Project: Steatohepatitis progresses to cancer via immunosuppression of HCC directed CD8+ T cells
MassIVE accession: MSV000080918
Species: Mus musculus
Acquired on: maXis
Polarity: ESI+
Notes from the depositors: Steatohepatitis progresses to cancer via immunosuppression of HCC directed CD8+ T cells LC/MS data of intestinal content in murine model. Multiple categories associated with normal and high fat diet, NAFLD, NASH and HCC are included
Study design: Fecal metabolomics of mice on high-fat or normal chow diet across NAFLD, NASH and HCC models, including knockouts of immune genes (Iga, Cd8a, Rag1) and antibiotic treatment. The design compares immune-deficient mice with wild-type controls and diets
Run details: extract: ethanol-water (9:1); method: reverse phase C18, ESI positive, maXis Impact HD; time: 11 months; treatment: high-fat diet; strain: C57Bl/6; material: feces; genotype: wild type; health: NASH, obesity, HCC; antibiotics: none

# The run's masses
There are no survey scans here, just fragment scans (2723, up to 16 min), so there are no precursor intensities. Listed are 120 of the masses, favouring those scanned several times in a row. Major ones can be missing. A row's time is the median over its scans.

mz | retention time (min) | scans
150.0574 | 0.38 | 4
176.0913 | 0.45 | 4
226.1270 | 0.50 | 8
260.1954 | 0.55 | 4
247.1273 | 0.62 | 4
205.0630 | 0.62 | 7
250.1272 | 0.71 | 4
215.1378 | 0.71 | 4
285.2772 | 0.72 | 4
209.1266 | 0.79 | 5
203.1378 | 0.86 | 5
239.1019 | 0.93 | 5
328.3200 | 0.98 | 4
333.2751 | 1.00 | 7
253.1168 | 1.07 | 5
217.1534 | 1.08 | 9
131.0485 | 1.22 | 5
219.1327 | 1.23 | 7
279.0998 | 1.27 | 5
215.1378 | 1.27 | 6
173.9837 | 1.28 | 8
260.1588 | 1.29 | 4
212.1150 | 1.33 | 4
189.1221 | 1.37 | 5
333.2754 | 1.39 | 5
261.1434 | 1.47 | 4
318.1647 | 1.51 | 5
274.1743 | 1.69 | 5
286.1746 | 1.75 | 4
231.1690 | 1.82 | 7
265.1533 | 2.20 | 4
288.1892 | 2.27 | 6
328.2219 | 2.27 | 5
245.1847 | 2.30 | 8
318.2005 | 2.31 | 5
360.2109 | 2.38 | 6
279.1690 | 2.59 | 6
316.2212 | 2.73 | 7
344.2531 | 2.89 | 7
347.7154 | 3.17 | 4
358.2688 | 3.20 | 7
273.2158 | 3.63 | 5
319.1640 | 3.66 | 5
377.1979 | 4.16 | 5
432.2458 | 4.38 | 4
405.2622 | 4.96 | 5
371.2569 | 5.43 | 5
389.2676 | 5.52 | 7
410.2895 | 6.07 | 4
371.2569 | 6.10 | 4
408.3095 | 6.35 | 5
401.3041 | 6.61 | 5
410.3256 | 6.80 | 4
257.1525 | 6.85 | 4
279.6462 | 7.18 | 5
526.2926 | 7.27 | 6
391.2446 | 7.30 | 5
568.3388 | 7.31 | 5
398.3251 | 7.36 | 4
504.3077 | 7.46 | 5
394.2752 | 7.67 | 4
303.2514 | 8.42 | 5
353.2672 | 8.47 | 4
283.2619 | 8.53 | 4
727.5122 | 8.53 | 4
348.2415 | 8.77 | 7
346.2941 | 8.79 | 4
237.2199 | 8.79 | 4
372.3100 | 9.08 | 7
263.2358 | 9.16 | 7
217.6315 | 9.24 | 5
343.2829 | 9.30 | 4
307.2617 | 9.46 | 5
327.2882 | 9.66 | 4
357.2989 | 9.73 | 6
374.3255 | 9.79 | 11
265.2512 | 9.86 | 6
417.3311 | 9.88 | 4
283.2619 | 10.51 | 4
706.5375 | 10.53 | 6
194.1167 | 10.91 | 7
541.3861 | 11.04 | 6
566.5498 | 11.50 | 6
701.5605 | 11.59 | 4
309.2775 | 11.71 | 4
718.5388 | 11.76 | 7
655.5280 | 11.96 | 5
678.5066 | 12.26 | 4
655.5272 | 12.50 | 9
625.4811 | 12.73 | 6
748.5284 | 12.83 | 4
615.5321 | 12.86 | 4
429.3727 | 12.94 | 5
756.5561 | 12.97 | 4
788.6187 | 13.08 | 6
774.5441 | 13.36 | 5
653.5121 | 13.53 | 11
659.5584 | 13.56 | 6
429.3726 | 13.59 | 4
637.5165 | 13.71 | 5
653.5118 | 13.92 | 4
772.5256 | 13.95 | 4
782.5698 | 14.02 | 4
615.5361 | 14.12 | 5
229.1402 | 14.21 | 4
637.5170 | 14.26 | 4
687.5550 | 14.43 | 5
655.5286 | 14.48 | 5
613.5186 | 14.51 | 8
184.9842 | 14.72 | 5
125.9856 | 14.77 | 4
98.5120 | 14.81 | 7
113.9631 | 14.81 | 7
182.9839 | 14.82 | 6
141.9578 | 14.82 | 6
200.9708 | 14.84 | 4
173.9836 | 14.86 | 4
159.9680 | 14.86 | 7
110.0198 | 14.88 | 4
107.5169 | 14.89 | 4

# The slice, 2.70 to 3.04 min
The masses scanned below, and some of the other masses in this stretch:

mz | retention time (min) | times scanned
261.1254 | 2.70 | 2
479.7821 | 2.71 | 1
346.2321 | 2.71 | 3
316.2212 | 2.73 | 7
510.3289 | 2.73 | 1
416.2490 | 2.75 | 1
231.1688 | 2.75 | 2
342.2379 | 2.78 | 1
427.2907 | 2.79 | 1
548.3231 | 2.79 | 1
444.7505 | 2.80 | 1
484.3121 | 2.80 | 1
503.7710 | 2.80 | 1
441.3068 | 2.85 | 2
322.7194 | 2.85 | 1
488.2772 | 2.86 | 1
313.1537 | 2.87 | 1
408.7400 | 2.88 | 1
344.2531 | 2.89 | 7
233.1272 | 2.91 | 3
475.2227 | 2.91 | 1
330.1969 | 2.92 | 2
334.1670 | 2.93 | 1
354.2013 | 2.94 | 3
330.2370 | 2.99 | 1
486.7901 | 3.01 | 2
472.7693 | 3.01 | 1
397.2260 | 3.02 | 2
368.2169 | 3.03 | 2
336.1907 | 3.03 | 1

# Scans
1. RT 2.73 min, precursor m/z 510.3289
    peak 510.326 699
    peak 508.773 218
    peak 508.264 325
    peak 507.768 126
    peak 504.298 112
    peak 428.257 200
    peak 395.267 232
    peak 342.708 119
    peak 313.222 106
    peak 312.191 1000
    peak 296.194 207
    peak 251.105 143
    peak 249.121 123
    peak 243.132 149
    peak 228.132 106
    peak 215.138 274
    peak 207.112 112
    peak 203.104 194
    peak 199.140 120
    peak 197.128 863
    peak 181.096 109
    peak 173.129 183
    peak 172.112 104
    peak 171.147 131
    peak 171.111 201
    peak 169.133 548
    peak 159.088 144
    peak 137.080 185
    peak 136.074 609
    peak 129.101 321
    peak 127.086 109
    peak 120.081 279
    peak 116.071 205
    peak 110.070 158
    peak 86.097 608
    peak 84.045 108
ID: Tentatively CC(C)C(N)C(=O)NC(C(=O)N1CCCC1C(=O)NC(C(=O)N1CCCC1C(=O)O)C(C)C)C(C)C or a related isomer (C25H43N5O6, [M+H]+). Class: Polypeptides.
Annotated peaks: 84.045 = C4H6NO+; 86.097 = C5H12N+; 110.070 = C5H8N3+; 116.071 = C5H10NO2+; 120.081 = C8H10N+; 127.086 = C6H11N2O+; 129.101 = C6H13N2O+; 159.088 = C5H11N4O2+; 169.133 = C9H17N2O+; 172.112 = C12H14N+; 173.129 = C8H17N2O2+; 181.096 = C9H13N2O2+; 197.128 = C10H17N2O2+; 207.112 = C11H15N2O2+; 215.138 = C10H19N2O3+; 228.132 = C10H18N3O3+; 243.132 = C11H19N2O4+; 251.105 = C17H15O2+; 312.191 = C15H26N3O4+; 313.222 = C15H29N4O3+; 510.326 = C25H44N5O6+ (precursor)
Candidates for C25H43N5O6 [M+H]+, with the chance of each: CC(C)C(N)C(=O)NC(C(=O)N1CCCC1C(=O)NC(C(=O)N1CCCC1C(=O)O)C(C)C)C(C)C (0.41); CC(C)C(N)C(=O)NC(C(=O)NC(C(=O)N1CCCC1C(=O)N1CCCC1C(=O)O)C(C)C)C(C)C (0.07); CC(C)C(NC(=O)C1CCCN1)C(=O)NC(C(=O)NC(C(=O)N1CCCC1C(=O)O)C(C)C)C(C)C (in silico) (0.03); other (0.49)

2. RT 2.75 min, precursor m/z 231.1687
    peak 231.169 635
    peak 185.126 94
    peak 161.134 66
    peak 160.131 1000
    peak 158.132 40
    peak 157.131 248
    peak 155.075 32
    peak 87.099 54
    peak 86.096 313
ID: Ion C11H23N2O3+, likely [M+H]+ of C11H22N2O3; structure open. This scan alone may not settle the call.
Annotated peaks: 86.096 = C5H12N+; 160.131 = C8H18NO2+; 231.169 = C11H23N2O3+ (precursor)

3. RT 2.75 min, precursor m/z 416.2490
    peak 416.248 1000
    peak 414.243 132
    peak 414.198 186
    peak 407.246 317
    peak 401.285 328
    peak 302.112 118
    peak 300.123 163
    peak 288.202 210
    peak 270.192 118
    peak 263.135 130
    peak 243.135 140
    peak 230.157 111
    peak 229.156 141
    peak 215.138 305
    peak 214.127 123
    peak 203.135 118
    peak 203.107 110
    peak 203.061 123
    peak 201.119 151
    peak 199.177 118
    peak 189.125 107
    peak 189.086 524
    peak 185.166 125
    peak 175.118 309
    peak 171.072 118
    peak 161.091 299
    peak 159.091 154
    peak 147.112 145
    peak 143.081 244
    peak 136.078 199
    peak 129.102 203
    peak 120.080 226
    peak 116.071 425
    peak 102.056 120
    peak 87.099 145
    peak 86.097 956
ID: Precursor loses C6H10O4 to 270.192. Small ions: 120.080 C8H10N+, 116.071 C5H10NO2+, 86.097 C5H12N+. No formula scored well. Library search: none.

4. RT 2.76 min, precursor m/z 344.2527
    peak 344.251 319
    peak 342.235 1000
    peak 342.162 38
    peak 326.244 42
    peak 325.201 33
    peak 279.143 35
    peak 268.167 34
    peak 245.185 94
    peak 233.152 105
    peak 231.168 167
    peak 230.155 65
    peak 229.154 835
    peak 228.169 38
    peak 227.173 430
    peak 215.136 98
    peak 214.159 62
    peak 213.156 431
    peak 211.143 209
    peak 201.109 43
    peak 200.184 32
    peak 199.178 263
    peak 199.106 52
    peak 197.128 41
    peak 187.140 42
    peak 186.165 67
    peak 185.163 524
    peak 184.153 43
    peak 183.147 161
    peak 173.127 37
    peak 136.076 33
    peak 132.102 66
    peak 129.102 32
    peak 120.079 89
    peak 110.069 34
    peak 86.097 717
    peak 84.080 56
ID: Ion C17H34N3O4+, likely [M+H]+ of C17H33N3O4; structure open.
Annotated peaks: 84.080 = C5H10N+; 86.097 = C5H12N+; 120.079 = C8H10N+; 132.102 = C6H14NO2+; 183.147 = C10H19N2O+; 185.163 = C10H21N2O+; 197.128 = C10H17N2O2+; 199.106 = C9H15N2O3+; 199.178 = C11H23N2O+; 211.143 = C11H19N2O2+; 215.136 = C10H19N2O3+; 227.173 = C12H23N2O2+; 229.154 = C11H21N2O3+; 231.168 = C11H23N2O3+; 233.152 = C15H21O2+; 245.185 = C12H25N2O3+; 326.244 = C17H32N3O3+; 344.251 = C17H34N3O4+ (precursor)

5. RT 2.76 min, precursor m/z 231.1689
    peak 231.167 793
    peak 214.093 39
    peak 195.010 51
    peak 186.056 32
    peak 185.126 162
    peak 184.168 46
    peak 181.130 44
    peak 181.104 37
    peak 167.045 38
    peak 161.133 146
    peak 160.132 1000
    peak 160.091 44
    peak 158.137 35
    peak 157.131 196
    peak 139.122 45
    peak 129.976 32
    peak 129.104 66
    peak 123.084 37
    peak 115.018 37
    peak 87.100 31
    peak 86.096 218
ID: Ion C11H23N2O3+, likely [M+H]+ of C11H22N2O3; structure open. This scan alone may not settle the call.
Annotated peaks: 86.096 = C5H12N+; 139.122 = C8H15N2+; 160.132 = C8H18NO2+; 185.126 = C9H17N2O2+; 231.167 = C11H23N2O3+ (precursor)

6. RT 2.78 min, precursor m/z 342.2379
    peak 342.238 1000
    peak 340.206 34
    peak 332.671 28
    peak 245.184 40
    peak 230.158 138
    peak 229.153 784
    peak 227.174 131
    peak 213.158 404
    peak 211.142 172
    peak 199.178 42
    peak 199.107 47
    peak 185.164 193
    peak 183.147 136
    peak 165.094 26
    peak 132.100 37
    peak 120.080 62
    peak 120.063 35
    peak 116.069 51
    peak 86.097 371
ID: Tentatively diprotin A, CCC(C)C(N)C(=O)N1CCCC1C(=O)NC(C(=O)O)C(C)CC or a related isomer (C17H31N3O4, [M+H]+). Class: Carboxylic acids and derivatives.
Annotated peaks: 86.097 = C5H12N+; 120.080 = C8H10N+; 132.100 = C6H14NO2+; 183.147 = C10H19N2O+; 185.164 = C10H21N2O+; 199.107 = C9H15N2O3+; 199.178 = C11H23N2O+; 211.142 = C11H19N2O2+; 213.158 = C11H21N2O2+; 227.174 = C12H23N2O2+; 229.153 = C11H21N2O3+; 245.184 = C12H25N2O3+; 342.238 = C17H32N3O4+ (precursor)
Candidates for C17H31N3O4 [M+H]+, with the chance of each: diprotin A, CCC(C)C(N)C(=O)N1CCCC1C(=O)NC(C(=O)O)C(C)CC (0.16); other (0.84)

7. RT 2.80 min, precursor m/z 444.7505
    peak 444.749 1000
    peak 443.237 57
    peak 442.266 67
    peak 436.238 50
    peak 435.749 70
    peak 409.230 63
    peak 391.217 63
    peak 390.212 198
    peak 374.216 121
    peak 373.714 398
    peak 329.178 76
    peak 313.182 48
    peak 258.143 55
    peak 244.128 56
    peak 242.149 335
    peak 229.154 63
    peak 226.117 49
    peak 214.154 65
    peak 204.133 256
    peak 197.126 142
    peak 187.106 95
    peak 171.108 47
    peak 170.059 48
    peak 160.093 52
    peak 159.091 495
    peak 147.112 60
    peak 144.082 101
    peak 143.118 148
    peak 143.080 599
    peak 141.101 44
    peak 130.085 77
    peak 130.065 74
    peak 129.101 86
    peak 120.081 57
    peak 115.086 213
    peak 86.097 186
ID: Small ions: 130.065 C9H8N+, 120.081 C8H10N+, 115.086 C5H11N2O+, 86.097 C5H12N+. No formula scored well. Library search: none.

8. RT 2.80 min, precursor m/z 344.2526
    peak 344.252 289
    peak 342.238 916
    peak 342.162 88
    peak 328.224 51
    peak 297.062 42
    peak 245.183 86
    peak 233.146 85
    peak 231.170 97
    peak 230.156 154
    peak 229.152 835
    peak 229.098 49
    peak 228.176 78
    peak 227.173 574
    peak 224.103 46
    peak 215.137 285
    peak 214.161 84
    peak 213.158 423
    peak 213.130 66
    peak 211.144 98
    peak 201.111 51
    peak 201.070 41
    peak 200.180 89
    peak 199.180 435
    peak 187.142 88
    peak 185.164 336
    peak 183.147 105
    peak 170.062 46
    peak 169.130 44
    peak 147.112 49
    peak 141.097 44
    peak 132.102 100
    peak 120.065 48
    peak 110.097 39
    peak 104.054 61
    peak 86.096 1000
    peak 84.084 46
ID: Tentatively Leu-Ile-Val, CCC(C)C(NC(=O)C(N)CC(C)C)C(=O)NC(C(=O)O)C(C)C or a related isomer (C17H33N3O4, [M+H]+).
Annotated peaks: 86.096 = C5H12N+; 120.065 = C4H10NO3+; 132.102 = C6H14NO2+; 147.112 = C6H15N2O2+; 183.147 = C10H19N2O+; 185.164 = C10H21N2O+; 187.142 = C9H19N2O2+; 199.180 = C11H23N2O+; 201.111 = C10H17O4+; 211.144 = C11H19N2O2+; 213.158 = C11H21N2O2+; 215.137 = C10H19N2O3+; 227.173 = C12H23N2O2+; 229.152 = C11H21N2O3+; 231.170 = C11H23N2O3+; 245.183 = C12H25N2O3+; 328.224 = C16H30N3O4+; 344.252 = C17H34N3O4+ (precursor)

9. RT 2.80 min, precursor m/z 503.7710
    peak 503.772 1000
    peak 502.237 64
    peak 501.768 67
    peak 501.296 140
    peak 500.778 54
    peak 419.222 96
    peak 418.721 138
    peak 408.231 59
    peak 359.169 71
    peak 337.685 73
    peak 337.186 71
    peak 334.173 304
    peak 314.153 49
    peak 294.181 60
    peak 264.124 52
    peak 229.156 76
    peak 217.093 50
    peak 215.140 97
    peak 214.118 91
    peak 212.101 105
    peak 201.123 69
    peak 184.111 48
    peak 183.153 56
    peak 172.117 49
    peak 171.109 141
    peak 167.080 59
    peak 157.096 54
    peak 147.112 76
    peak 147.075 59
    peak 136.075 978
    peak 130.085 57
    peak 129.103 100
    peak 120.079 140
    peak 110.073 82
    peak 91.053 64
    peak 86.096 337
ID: Small ions: 172.117 C6H14N5O+, 86.096 C5H12N+. No formula scored well. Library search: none.

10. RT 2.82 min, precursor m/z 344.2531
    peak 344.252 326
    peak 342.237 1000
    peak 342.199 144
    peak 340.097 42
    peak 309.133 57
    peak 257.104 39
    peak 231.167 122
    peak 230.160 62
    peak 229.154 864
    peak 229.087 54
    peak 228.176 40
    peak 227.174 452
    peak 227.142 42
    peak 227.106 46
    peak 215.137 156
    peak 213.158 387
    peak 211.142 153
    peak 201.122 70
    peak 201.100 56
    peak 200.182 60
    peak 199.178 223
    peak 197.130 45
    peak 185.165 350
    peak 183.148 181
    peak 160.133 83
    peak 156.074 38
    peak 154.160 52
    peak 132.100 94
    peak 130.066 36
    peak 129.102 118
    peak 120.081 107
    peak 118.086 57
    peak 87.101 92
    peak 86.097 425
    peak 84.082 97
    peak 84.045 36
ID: Ion C17H34N3O4+, likely [M+H]+ of C17H33N3O4; structure open.
Annotated peaks: 86.097 = C5H12N+; 118.086 = C5H12NO2+; 120.081 = C8H10N+; 129.102 = C6H13N2O+; 132.100 = C6H14NO2+; 160.133 = C8H18NO2+; 183.148 = C10H19N2O+; 185.165 = C10H21N2O+; 197.130 = C15H17+; 199.178 = C11H23N2O+; 201.122 = C9H17N2O3+; 211.142 = C11H19N2O2+; 213.158 = C11H21N2O2+; 215.137 = C10H19N2O3+; 227.174 = C12H23N2O2+; 229.154 = C11H21N2O3+; 231.167 = C11H23N2O3+; 344.252 = C17H34N3O4+ (precursor)

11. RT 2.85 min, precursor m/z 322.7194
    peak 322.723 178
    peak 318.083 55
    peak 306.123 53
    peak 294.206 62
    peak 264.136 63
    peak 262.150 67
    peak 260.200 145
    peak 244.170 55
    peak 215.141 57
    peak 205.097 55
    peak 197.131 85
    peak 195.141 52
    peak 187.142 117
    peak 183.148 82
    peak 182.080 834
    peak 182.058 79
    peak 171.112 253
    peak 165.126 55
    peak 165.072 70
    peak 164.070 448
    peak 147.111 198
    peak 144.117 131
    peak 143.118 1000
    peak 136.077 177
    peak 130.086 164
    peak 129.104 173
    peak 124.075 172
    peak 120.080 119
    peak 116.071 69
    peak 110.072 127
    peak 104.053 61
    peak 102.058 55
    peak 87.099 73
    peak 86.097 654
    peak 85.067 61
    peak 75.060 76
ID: Small ions: 116.071 C5H10NO2+, 86.097 C5H12N+. No formula scored well. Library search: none.

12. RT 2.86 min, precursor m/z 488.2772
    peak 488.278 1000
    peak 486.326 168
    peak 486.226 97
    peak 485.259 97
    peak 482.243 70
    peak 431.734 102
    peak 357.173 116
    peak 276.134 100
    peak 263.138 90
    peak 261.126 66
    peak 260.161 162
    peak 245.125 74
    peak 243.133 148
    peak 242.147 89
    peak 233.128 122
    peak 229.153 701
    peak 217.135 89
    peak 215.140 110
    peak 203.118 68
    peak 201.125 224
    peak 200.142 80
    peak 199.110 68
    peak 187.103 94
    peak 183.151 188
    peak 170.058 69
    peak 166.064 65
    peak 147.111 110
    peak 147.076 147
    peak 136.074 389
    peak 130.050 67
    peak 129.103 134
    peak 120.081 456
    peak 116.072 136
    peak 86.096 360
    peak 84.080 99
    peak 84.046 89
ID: Small ions: 147.111 C6H15N2O2+, 120.081 C8H10N+, 116.072 C5H10NO2+, 86.096 C5H12N+, 84.080 C5H10N+. Formula candidates: C23H42N3O6S+, score 0.08. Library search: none.

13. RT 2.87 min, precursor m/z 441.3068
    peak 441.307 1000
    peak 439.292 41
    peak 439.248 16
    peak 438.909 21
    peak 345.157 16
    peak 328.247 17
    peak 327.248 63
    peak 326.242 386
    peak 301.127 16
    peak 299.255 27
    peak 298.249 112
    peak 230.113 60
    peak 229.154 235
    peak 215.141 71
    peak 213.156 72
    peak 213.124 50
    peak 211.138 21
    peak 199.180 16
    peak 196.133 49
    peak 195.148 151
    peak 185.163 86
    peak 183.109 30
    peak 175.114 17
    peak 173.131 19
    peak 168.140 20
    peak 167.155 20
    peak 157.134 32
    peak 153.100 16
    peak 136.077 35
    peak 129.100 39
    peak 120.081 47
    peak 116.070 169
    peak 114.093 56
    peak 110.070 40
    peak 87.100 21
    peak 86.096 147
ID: Ion C22H41N4O5+, likely [M+H]+ of C22H40N4O5; structure open.
Annotated peaks: 86.096 = C5H12N+; 110.070 = C5H8N3+; 116.070 = C5H10NO2+; 120.081 = C8H10N+; 136.077 = C8H10NO+; 153.100 = C8H13N2O+; 157.134 = C8H17N2O+; 173.131 = C13H17+; 183.109 = C4H15N4O4+; 185.163 = C10H21N2O+; 195.148 = C11H19N2O+; 196.133 = C11H18NO2+; 199.180 = C11H23N2O+; 211.138 = C6H19N4O4+; 213.124 = C10H17N2O3+; 215.141 = C15H19O+; 229.154 = C11H21N2O3+; 230.113 = C9H16N3O4+; 299.255 = C18H35O3+; 326.242 = C17H32N3O3+; 441.307 = C22H41N4O5+ (precursor)

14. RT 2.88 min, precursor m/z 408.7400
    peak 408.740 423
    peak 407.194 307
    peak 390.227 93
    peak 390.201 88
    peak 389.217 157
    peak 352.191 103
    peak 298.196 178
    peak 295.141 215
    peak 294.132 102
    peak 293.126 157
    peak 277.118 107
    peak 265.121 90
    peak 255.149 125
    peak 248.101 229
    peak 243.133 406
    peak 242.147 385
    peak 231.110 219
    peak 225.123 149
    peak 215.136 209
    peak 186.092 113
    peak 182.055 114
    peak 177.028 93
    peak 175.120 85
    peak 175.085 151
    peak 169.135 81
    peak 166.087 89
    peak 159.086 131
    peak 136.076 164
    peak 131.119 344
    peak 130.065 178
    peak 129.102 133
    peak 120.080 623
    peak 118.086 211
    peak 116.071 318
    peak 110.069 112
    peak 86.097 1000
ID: Small ions: 131.119 C6H15N2O+, 130.065 C9H8N+, 120.080 C8H10N+, 118.086 C5H12NO2+, 116.071 C5H10NO2+, 86.097 C5H12N+. No formula scored well. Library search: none.

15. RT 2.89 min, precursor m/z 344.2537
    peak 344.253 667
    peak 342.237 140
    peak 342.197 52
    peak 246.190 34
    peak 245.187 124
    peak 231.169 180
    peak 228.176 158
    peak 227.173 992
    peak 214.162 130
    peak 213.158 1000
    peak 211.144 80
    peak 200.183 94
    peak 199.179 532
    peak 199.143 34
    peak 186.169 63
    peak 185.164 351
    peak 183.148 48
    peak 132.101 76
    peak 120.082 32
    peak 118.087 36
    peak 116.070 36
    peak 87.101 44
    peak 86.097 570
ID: Tentatively Ile-Val-Leu, CCC(C)C(N)C(=O)NC(C(=O)NC(CC(C)C)C(=O)O)C(C)C or a related isomer (C17H33N3O4, [M+H]+). Class: Polypeptides.
Annotated peaks: 86.097 = C5H12N+; 132.101 = C6H14NO2+; 183.148 = C10H19N2O+; 185.164 = C10H21N2O+; 199.179 = C11H23N2O+; 211.144 = C11H19N2O2+; 213.158 = C11H21N2O2+; 227.173 = C12H23N2O2+; 231.169 = C11H23N2O3+; 344.253 = C17H34N3O4+ (precursor)

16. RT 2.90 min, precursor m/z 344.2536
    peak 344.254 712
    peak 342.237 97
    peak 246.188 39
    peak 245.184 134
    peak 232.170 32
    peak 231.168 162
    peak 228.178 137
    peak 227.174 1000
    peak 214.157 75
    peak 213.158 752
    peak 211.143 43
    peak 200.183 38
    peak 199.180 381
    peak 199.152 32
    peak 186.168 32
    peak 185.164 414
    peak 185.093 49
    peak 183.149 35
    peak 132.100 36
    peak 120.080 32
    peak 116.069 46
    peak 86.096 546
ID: Tentatively Ile-Val-Leu, CCC(C)C(N)C(=O)NC(C(=O)NC(CC(C)C)C(=O)O)C(C)C or a related isomer (C17H33N3O4, [M+H]+). Class: Polypeptides.
Annotated peaks: 86.096 = C5H12N+; 116.069 = C5H10NO2+; 185.093 = C8H13N2O3+; 185.164 = C10H21N2O+; 199.180 = C11H23N2O+; 211.143 = C11H19N2O2+; 213.158 = C11H21N2O2+; 214.157 = C15H20N+; 227.174 = C12H23N2O2+; 231.168 = C11H23N2O3+; 245.184 = C12H25N2O3+; 344.254 = C17H34N3O4+ (precursor)

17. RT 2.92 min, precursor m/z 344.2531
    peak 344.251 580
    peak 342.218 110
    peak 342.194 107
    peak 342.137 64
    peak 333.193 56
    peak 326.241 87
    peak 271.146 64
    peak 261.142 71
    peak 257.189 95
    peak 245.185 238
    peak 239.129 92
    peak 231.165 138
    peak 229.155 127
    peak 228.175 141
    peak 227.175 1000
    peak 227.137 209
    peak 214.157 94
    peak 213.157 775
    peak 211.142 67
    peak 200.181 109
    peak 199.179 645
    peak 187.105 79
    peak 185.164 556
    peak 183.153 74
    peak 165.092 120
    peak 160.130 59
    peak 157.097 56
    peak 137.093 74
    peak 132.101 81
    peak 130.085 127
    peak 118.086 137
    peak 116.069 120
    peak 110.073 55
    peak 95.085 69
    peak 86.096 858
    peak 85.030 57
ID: Best ion formula, uncertain: C17H34N3O4+.
Annotated peaks: 86.096 = C5H12N+; 95.085 = C7H11+; 116.069 = C5H10NO2+; 118.086 = C5H12NO2+; 130.085 = C6H12NO2+; 132.101 = C6H14NO2+; 157.097 = C7H13N2O2+; 185.164 = C10H21N2O+; 187.105 = C8H15N2O3+; 199.179 = C11H23N2O+; 211.142 = C11H19N2O2+; 213.157 = C11H21N2O2+; 214.157 = C15H20N+; 227.137 = C11H19N2O3+; 227.175 = C12H23N2O2+; 228.175 = C16H22N+; 229.155 = C11H21N2O3+; 245.185 = C12H25N2O3+; 326.241 = C17H32N3O3+; 344.251 = C17H34N3O4+ (precursor)
Candidates for C17H33N3O4 [M+H]+, with the chance of each: Ile-Ile-Val, CCC(C)C(N)C(=O)NC(C(=O)NC(C(=O)O)C(C)C)C(C)CC (0.15); Leu-Leu-Val, CC(C)CC(N)C(=O)NC(CC(C)C)C(=O)NC(C(=O)O)C(C)C (0.09); Leu-Ile-Val, CCC(C)C(NC(=O)C(N)CC(C)C)C(=O)NC(C(=O)O)C(C)C (0.07); Val-Ile-Ile, CCC(C)C(NC(=O)C(NC(=O)C(N)C(C)C)C(C)CC)C(=O)O (0.04); Ile-Leu-Val, CCC(C)C(N)C(=O)NC(CC(C)C)C(=O)NC(C(=O)O)C(C)C (0.04); other (0.61)

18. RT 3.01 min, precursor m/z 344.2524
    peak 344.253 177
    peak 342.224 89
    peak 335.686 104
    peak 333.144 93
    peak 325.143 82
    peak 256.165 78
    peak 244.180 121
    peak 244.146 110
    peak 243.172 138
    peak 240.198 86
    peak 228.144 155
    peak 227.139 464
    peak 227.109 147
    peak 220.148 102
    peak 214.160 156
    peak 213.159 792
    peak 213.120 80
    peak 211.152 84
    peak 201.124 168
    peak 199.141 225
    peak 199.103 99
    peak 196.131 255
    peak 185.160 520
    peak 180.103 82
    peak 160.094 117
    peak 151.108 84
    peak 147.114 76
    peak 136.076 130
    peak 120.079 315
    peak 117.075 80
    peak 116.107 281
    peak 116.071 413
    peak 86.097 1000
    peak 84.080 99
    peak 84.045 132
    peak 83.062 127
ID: Ion C17H34N3O4+, likely [M+H]+ of C17H33N3O4; structure open. This scan alone may not settle the call.
Annotated peaks: 84.045 = C4H6NO+; 84.080 = C5H10N+; 86.097 = C5H12N+; 116.071 = C5H10NO2+; 116.107 = C6H14NO+; 120.079 = C8H10N+; 136.076 = C8H10NO+; 151.108 = C5H15N2O3+; 180.103 = C10H14NO2+; 196.131 = C11H18NO2+; 201.124 = C9H17N2O3+; 213.159 = C11H21N2O2+; 227.139 = C11H19N2O3+; 244.180 = C15H22N3+; 256.165 = C12H22N3O3+; 344.253 = C17H34N3O4+ (precursor)
Candidates for C17H33N3O4 [M+H]+, with the chance of each: Ile-Val-Ile, CCC(C)C(N)C(=O)NC(C(=O)NC(C(=O)O)C(C)CC)C(C)C (0.15); Leu-Val-Ile, CCC(C)C(NC(=O)C(NC(=O)C(N)CC(C)C)C(C)C)C(=O)O (0.06); Leu-Val-Leu, CC(C)CC(N)C(=O)NC(C(=O)NC(CC(C)C)C(=O)O)C(C)C (0.04); Val-Ile-Ile, CCC(C)C(NC(=O)C(NC(=O)C(N)C(C)C)C(C)CC)C(=O)O (0.04); Ile-Val-Leu, CCC(C)C(N)C(=O)NC(C(=O)NC(CC(C)C)C(=O)O)C(C)C (0.04); other (0.67)

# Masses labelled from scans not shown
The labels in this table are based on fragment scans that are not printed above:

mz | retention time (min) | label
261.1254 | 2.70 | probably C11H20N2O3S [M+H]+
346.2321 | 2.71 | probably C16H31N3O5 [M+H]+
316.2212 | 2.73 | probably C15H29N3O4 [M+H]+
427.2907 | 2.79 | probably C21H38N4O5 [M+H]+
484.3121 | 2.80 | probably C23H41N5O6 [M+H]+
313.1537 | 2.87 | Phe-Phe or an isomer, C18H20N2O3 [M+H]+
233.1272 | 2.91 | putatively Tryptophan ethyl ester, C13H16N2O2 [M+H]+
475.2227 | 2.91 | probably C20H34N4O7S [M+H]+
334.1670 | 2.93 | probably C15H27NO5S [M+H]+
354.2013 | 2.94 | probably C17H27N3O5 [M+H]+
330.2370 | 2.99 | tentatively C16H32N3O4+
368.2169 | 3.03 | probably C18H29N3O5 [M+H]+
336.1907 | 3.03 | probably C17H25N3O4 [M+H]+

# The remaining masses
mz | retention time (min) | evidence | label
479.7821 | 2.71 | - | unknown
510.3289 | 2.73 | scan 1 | tentatively CC(C)C(N)C(=O)NC(C(=O)N1CCCC1C(=O)NC(C(=O)N1CCCC1C(=O)O)C(C)C)C(C)C or an isomer, C25H43N5O6 [M+H]+
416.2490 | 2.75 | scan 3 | unknown
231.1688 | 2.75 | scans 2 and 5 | probably C11H22N2O3 [M+H]+
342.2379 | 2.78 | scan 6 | tentatively diprotin A or an isomer, C17H31N3O4 [M+H]+
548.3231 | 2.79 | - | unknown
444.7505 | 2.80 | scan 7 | unknown
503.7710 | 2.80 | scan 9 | unknown
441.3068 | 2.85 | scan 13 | probably C22H40N4O5 [M+H]+
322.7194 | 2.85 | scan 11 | unknown
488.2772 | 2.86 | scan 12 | unknown
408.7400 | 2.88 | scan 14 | unknown
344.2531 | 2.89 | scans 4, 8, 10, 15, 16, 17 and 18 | tentatively Leu-Ile-Val or an isomer, C17H33N3O4 [M+H]+
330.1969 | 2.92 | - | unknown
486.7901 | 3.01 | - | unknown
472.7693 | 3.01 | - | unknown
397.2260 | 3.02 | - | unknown